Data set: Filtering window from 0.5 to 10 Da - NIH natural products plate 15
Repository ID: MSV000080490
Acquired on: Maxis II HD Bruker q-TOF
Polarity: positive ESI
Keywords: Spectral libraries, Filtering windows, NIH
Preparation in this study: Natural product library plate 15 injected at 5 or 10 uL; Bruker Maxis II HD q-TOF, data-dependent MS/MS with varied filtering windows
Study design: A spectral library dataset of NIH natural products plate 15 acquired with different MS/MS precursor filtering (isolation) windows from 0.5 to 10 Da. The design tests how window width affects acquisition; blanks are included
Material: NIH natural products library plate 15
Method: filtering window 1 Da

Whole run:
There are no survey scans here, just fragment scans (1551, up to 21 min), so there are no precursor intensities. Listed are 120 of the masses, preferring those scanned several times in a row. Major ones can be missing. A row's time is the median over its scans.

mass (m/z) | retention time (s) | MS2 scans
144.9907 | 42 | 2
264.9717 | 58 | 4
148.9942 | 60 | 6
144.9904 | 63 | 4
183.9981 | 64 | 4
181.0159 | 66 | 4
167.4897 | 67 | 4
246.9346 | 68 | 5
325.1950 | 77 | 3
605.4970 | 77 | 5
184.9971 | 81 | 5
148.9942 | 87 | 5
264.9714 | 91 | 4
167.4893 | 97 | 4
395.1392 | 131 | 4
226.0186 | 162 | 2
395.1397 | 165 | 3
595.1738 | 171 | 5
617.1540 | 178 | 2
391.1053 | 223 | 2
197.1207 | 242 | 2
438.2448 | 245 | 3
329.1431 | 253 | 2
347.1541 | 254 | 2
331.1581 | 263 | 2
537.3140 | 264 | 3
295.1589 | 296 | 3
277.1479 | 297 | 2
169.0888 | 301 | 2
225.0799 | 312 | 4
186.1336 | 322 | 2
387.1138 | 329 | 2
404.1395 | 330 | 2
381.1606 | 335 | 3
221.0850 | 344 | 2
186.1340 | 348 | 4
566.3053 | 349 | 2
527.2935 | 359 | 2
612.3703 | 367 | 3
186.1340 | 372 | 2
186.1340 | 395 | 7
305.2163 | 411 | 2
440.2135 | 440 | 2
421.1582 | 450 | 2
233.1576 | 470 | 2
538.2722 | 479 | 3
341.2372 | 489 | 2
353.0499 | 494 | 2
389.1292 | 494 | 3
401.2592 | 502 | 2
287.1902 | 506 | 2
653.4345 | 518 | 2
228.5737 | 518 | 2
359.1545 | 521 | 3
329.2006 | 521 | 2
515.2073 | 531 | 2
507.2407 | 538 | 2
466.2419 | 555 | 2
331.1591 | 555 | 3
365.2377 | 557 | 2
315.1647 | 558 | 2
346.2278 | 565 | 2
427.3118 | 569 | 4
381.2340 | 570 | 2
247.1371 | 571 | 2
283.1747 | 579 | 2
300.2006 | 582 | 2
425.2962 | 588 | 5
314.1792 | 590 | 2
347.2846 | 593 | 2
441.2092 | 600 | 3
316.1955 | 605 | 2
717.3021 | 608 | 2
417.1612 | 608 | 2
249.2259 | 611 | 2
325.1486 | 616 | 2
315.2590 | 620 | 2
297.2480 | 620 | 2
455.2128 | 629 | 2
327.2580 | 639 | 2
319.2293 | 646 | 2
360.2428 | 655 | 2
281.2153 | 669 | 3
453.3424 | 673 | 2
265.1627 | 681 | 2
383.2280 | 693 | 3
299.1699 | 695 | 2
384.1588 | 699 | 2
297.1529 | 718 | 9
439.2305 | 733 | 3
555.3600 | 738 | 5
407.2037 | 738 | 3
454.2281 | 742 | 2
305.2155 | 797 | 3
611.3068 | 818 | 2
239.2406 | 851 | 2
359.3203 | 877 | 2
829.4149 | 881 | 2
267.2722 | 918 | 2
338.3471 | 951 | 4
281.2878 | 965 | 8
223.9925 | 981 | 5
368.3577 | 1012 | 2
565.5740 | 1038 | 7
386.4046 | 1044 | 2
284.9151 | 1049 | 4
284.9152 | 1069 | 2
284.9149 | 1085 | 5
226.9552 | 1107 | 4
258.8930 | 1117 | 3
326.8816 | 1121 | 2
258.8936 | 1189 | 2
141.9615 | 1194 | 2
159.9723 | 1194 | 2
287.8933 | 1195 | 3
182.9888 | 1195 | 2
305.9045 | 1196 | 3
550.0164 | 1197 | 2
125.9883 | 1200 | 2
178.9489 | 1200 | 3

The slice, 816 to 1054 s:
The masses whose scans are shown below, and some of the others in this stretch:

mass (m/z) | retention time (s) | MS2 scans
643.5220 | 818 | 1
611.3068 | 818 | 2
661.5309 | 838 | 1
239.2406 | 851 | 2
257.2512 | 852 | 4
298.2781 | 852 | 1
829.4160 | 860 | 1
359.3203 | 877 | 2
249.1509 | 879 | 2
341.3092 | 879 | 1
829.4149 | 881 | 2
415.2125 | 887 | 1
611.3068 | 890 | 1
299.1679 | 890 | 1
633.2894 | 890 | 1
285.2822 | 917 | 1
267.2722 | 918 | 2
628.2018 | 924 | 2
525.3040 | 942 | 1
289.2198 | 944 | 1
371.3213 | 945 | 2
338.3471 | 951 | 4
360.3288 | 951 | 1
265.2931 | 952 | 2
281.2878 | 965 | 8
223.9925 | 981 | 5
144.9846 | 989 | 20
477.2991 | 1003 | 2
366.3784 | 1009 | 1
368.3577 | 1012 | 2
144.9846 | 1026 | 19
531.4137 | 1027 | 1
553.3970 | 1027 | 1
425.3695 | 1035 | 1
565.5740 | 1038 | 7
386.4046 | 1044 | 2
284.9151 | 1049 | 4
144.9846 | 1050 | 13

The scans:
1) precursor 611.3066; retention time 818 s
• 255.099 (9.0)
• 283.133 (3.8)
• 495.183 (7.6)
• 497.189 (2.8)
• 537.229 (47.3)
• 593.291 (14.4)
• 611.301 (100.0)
Tentative composition C36H40FN4O4+. Estimated probability 0.54.
Peak assignments: 495.183 C29H24FN4O3+; 497.189 C30H26FN2O4+; 537.229 C32H30FN4O3+ loss of C4H10O; 593.291 C36H38FN4O3+ loss of H2O; 611.301 C36H40FN4O4+ (precursor)
Structure candidates for C36H39FN4O4 [M+H]+, most likely first: Cc1cc(N2CCc3cc(-c4c(C)nc(C)c(C(OC(C)(C)C)C(=O)O)c4-c4cc(F)c5c(c4)CCCO5)ccc3C2)ncn1 (34%); none of these (66%)

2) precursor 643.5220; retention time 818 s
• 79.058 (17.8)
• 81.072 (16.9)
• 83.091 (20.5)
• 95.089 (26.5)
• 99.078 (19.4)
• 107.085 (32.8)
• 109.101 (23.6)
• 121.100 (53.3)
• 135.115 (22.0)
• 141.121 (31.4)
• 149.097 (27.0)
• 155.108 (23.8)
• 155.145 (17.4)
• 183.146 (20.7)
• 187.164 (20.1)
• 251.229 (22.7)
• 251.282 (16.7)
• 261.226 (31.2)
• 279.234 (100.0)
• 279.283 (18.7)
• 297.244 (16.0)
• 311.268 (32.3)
Small ions: 155.108 C9H15O2+.

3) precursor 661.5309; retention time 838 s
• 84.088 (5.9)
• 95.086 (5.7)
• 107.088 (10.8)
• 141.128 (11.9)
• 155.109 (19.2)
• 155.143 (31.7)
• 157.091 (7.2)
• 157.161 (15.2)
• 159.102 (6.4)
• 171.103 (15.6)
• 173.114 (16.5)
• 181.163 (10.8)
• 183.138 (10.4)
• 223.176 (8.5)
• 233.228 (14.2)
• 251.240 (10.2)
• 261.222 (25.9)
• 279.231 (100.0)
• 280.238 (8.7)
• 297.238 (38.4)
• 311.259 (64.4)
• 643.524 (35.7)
Small ions: 141.128 C9H17O+, 95.086 C7H11+.

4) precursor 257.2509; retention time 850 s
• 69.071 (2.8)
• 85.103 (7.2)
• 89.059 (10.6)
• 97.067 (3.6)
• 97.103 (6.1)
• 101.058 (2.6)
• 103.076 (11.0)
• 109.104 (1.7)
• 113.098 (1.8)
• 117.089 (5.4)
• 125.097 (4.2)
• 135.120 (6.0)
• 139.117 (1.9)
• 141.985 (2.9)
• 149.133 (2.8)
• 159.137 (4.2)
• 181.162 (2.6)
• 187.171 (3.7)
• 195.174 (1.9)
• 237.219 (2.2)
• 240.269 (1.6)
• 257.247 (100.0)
Tentative composition C16H33O2+.

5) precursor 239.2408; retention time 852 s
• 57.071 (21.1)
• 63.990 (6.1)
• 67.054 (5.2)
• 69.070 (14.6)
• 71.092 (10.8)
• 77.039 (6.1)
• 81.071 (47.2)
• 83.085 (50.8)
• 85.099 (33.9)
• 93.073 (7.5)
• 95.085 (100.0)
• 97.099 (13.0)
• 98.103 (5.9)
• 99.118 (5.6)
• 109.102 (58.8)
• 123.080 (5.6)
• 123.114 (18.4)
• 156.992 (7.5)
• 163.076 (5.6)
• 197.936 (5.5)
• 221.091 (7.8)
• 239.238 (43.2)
No annotation.

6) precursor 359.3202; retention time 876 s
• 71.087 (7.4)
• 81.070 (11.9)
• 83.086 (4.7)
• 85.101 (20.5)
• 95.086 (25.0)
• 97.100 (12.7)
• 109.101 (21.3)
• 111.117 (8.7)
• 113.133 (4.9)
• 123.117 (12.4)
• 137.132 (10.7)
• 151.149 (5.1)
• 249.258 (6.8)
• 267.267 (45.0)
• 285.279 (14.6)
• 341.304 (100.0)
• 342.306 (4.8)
Likely the lipid MG 18:0 (C21H42O4, [M+H]+). Estimated probability 0.77.
Peak assignments: 71.087 C5H11+; 81.070 C6H9+; 83.086 C6H11+; 85.101 C6H13+; 95.086 C7H11+; 97.100 C7H13+; 109.101 C8H13+; 111.117 C8H15+; 113.133 C8H17+; 123.117 C9H15+; 137.132 C10H17+; 151.149 C11H19+; 249.258 C18H33+; 267.267 C18H35O+ loss of C3H8O3; 285.279 C18H37O2+ loss of C3H6O2; 341.304 C21H41O3+ loss of H2O

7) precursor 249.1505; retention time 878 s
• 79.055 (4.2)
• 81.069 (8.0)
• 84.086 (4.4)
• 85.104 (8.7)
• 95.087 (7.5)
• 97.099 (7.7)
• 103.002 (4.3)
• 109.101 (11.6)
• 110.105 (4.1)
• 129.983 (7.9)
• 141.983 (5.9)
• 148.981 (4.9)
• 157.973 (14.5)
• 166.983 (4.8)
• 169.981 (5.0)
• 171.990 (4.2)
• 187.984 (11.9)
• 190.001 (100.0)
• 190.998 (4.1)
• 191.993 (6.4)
Small ions: 109.101 C8H13+, 95.087 C7H11+.

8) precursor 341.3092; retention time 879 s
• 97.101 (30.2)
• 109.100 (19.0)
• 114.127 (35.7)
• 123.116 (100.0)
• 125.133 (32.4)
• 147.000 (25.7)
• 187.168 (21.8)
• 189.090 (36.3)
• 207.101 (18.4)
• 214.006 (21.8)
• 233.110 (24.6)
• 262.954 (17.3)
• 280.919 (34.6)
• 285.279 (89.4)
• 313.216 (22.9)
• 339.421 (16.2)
Small ions: 125.133 C9H17+, 114.127 C7H16N+, 97.101 C7H13+.

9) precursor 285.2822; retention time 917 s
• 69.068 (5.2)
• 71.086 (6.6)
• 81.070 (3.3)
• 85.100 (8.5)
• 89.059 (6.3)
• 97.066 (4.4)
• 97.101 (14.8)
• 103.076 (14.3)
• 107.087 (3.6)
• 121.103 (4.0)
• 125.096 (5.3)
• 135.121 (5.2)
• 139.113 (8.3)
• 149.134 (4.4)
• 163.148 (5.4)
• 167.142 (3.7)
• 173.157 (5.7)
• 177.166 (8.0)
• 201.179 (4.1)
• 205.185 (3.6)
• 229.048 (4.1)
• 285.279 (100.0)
Composition C18H37O2+; not identified further. A better scan would help confirm this.

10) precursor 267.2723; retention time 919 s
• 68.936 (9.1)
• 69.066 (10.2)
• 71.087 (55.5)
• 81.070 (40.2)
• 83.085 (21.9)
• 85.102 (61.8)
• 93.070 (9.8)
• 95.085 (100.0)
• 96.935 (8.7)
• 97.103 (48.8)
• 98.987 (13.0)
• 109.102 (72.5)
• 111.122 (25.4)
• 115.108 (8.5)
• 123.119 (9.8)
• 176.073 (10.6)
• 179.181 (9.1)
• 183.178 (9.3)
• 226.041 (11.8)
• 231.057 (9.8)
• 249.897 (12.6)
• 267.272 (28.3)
Not annotated.

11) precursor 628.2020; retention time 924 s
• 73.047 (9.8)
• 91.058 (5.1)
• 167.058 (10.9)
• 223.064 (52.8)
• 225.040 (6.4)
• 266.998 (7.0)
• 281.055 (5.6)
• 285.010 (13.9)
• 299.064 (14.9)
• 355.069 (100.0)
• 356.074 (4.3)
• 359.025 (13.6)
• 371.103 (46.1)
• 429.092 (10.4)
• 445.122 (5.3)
Reads as siloxane background ion. Estimated probability 0.95.

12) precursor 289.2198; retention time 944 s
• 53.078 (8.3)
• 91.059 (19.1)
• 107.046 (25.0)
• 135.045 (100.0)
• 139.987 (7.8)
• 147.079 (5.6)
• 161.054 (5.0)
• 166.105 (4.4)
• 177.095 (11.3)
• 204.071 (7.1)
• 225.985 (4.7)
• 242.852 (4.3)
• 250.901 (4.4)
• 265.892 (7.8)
Tentative composition C19H29O2+. A better scan would help confirm this. Estimated probability 0.85.
Peak assignments: 135.045 C8H7O2+
Structure candidates for C19H28O2 [M+H]+, most likely first: pipataline, CCCCCCCCCCC=Cc1ccc2c(c1)OCO2 (31%); 4-dodec-11-enylbenzoic acid, C=CCCCCCCCCCCc1ccc(C(=O)O)cc1 (7%); none of these (62%)

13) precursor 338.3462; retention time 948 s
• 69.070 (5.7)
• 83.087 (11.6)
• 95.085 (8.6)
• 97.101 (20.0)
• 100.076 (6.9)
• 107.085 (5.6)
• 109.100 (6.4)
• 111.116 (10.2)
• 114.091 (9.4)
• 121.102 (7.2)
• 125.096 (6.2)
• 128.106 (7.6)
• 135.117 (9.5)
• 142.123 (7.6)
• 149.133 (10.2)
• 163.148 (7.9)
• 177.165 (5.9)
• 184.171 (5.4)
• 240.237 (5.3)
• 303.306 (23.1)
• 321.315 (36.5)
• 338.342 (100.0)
A weak lead: FA 22:1 amide, C22H43NO, [M+H]+. Estimated probability 0.51.
Peak assignments: 69.070 C5H9+; 83.087 C6H11+; 95.085 C7H11+; 97.101 C7H13+; 100.076 C5H10NO+; 107.085 C8H11+; 111.116 C8H15+; 114.091 C6H12NO+; 121.102 C9H13+; 125.096 C8H13O+; 128.106 C7H14NO+; 135.117 C10H15+; 142.123 C8H16NO+; 149.133 C11H17+; 163.148 C12H19+; 177.165 C13H21+; 184.171 C11H22NO+; 303.306 C22H39+ loss of H2O + NH3; 321.315 C22H41O+ loss of NH3; 338.342 C22H44NO+ (precursor)

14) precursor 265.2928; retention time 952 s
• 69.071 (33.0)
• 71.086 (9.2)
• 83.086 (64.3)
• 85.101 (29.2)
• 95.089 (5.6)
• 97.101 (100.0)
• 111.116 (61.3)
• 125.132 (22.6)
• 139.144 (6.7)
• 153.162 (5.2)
Tentative composition C19H37+. A better scan would help confirm this. Estimated probability 0.84.
Peak assignments: 69.071 C5H9+; 71.086 C5H11+; 83.086 C6H11+; 85.101 C6H13+; 97.101 C7H13+; 111.116 C8H15+; 125.132 C9H17+

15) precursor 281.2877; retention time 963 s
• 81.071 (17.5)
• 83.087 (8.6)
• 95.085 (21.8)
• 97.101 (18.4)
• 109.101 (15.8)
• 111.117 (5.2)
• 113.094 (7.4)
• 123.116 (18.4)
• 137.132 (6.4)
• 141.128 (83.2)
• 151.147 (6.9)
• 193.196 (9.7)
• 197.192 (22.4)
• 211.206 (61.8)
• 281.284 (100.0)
Tentative composition C19H37O+. Estimated probability 0.89.
Peak assignments: 81.071 C6H9+; 83.087 C6H11+; 95.085 C7H11+; 97.101 C7H13+; 109.101 C8H13+; 111.117 C8H15+; 123.116 C9H15+; 137.132 C10H17+; 141.128 C9H17O+; 151.147 C11H19+; 193.196 C14H25+ loss of C5H12O; 197.192 C13H25O+ loss of C6H12; 211.206 C14H27O+ loss of C5H10; 281.284 C19H37O+ (precursor)

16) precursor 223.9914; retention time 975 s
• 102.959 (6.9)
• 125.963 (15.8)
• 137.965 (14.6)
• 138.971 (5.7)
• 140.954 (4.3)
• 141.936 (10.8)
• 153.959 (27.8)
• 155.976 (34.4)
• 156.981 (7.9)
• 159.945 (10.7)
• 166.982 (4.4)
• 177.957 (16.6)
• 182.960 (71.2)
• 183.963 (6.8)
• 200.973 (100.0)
Reads as inorganic or metal-containing ion. Estimated probability 0.80.

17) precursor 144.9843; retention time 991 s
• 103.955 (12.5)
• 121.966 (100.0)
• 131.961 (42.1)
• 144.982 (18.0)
Likely chromium adduct ion: CrC2H7NO3+. Estimated probability 0.86.

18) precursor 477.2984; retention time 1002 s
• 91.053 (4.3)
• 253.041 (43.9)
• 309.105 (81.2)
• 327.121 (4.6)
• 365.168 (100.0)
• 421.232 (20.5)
Tentative composition C28H43FO3P+. Estimated probability 0.62.
Peak assignments: 309.105 C16H19FO3P+; 365.168 C20H27FO3P+; 421.232 C24H35FO3P+ loss of C4H8
Structure candidates for C28H42FO3P [M+H]+, most likely first: CC(C)(C)c1ccc(OP(=O)(F)Oc2ccc(C(C)(C)C)cc2C(C)(C)C)c(C(C)(C)C)c1 (49%); none of these (51%)

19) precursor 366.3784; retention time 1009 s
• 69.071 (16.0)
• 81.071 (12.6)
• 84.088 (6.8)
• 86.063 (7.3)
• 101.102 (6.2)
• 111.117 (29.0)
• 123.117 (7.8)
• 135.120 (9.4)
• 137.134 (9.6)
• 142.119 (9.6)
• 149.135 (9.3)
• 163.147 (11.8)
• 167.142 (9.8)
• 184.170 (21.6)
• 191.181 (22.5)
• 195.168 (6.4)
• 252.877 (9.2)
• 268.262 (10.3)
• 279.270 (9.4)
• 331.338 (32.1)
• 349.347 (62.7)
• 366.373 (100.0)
A weak lead: FA 24:1 amide, C24H47NO, [M+H]+. A better scan would help confirm this. Estimated probability 0.53.
Peak assignments: 69.071 C5H9+; 111.117 C8H15+; 123.117 C9H15+; 137.134 C10H17+; 184.170 C11H22NO+; 191.181 C14H23+; 279.270 C19H35O+ loss of C5H13N; 331.338 C24H43+ loss of H2O + NH3; 349.347 C24H45O+ loss of NH3; 366.373 C24H48NO+ (precursor)

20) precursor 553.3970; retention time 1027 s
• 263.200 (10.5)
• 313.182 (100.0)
Tentative composition C30H58NaO5S+. Estimated probability 0.71.
Structure candidates for C30H58O5S [M+Na]+, most likely first: Didodecyl 3,3'-sulphinylbispropionate, CCCCCCCCCCCCOC(=O)CC[S+]([O-])CCC(=O)OCCCCCCCCCCCC (37%); none of these (63%)

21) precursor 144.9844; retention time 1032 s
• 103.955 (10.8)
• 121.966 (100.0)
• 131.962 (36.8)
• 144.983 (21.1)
Likely chromium adduct ion: CrC2H7NO3+. Estimated probability 0.86.

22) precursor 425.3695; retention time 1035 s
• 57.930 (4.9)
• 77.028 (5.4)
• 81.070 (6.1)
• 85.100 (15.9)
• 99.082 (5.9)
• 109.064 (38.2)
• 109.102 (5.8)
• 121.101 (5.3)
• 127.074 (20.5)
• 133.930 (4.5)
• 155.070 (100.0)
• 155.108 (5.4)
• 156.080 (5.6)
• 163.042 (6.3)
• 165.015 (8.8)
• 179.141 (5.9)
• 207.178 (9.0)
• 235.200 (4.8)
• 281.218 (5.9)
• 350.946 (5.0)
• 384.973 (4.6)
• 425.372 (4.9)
Small ions: 155.108 C9H15O2+, 109.102 C8H13+, 99.082 C6H11O+, 85.100 C6H13+, 81.070 C6H9+.

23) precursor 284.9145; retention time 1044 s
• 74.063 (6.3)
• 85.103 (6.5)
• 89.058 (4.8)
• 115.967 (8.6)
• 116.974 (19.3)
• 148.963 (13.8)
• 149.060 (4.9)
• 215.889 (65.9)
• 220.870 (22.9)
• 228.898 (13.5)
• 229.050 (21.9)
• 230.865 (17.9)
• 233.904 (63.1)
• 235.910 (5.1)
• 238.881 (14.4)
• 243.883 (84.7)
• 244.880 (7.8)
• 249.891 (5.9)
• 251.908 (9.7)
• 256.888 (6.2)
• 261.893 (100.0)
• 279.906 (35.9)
Reads as inorganic or metal-containing ion. Estimated probability 0.80.

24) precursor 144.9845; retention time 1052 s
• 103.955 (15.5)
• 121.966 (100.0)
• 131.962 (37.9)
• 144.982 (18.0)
Likely chromium adduct ion: CrC2H7NO3+. Estimated probability 0.86.

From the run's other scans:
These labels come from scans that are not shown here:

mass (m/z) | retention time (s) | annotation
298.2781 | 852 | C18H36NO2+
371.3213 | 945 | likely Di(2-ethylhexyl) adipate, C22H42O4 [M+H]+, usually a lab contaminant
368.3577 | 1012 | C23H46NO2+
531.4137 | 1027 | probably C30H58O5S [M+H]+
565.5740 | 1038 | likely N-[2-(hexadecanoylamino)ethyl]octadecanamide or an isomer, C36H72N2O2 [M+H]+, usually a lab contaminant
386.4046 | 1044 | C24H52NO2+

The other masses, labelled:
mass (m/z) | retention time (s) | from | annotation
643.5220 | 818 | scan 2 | unlabelled
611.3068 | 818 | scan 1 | tentatively C36H40FN4O4+
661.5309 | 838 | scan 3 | unlabelled
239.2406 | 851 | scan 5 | unlabelled
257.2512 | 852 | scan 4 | tentatively C16H33O2+
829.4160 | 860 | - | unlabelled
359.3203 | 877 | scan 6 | likely MG 18:0, C21H42O4 [M+H]+
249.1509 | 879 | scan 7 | unlabelled
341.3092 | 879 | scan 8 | unlabelled
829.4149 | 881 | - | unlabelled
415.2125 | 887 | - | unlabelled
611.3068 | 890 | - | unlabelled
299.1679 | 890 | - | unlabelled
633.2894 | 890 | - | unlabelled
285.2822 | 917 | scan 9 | probably C18H37O2+
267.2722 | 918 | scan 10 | unlabelled
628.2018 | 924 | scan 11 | probably a siloxane background ion
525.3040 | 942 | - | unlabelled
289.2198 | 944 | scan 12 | tentatively C19H29O2+
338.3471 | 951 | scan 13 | tentatively FA 22:1 amide, C22H43NO [M+H]+, usually a lab contaminant
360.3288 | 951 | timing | probably [M+Na]+ of the molecule that gives 338.3471 (tentatively FA 22:1 amide), usually a lab contaminant
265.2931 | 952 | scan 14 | tentatively C19H37+
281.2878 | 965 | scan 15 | tentatively C19H37O+
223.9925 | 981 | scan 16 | probably an inorganic or metal-containing ion
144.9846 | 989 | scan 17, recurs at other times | probably a chromium adduct ion (perhaps background, or a peak's tail)
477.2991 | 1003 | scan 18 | tentatively C28H43FO3P+
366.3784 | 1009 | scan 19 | tentatively FA 24:1 amide, C24H47NO [M+H]+, usually a lab contaminant
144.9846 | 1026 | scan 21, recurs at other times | probably a chromium adduct ion (perhaps background, or a peak's tail)
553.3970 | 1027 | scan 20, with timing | probably [M+Na]+ of the molecule that gives 531.4137 (C30H58O5S)
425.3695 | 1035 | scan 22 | unlabelled
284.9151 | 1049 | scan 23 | probably an inorganic or metal-containing ion
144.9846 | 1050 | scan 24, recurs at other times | probably a chromium adduct ion (perhaps background, or a peak's tail)

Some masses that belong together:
- At 951 s, 2 masses probably come from one molecule, tentatively FA 22:1 amide (C22H43NO), usually a lab contaminant: 338.3471 [M+H]+ and 360.3288 [M+Na]+.
- At 1027 s, 2 masses probably come from one molecule, C30H58O5S: 531.4137 [M+H]+ and 553.3970 [M+Na]+.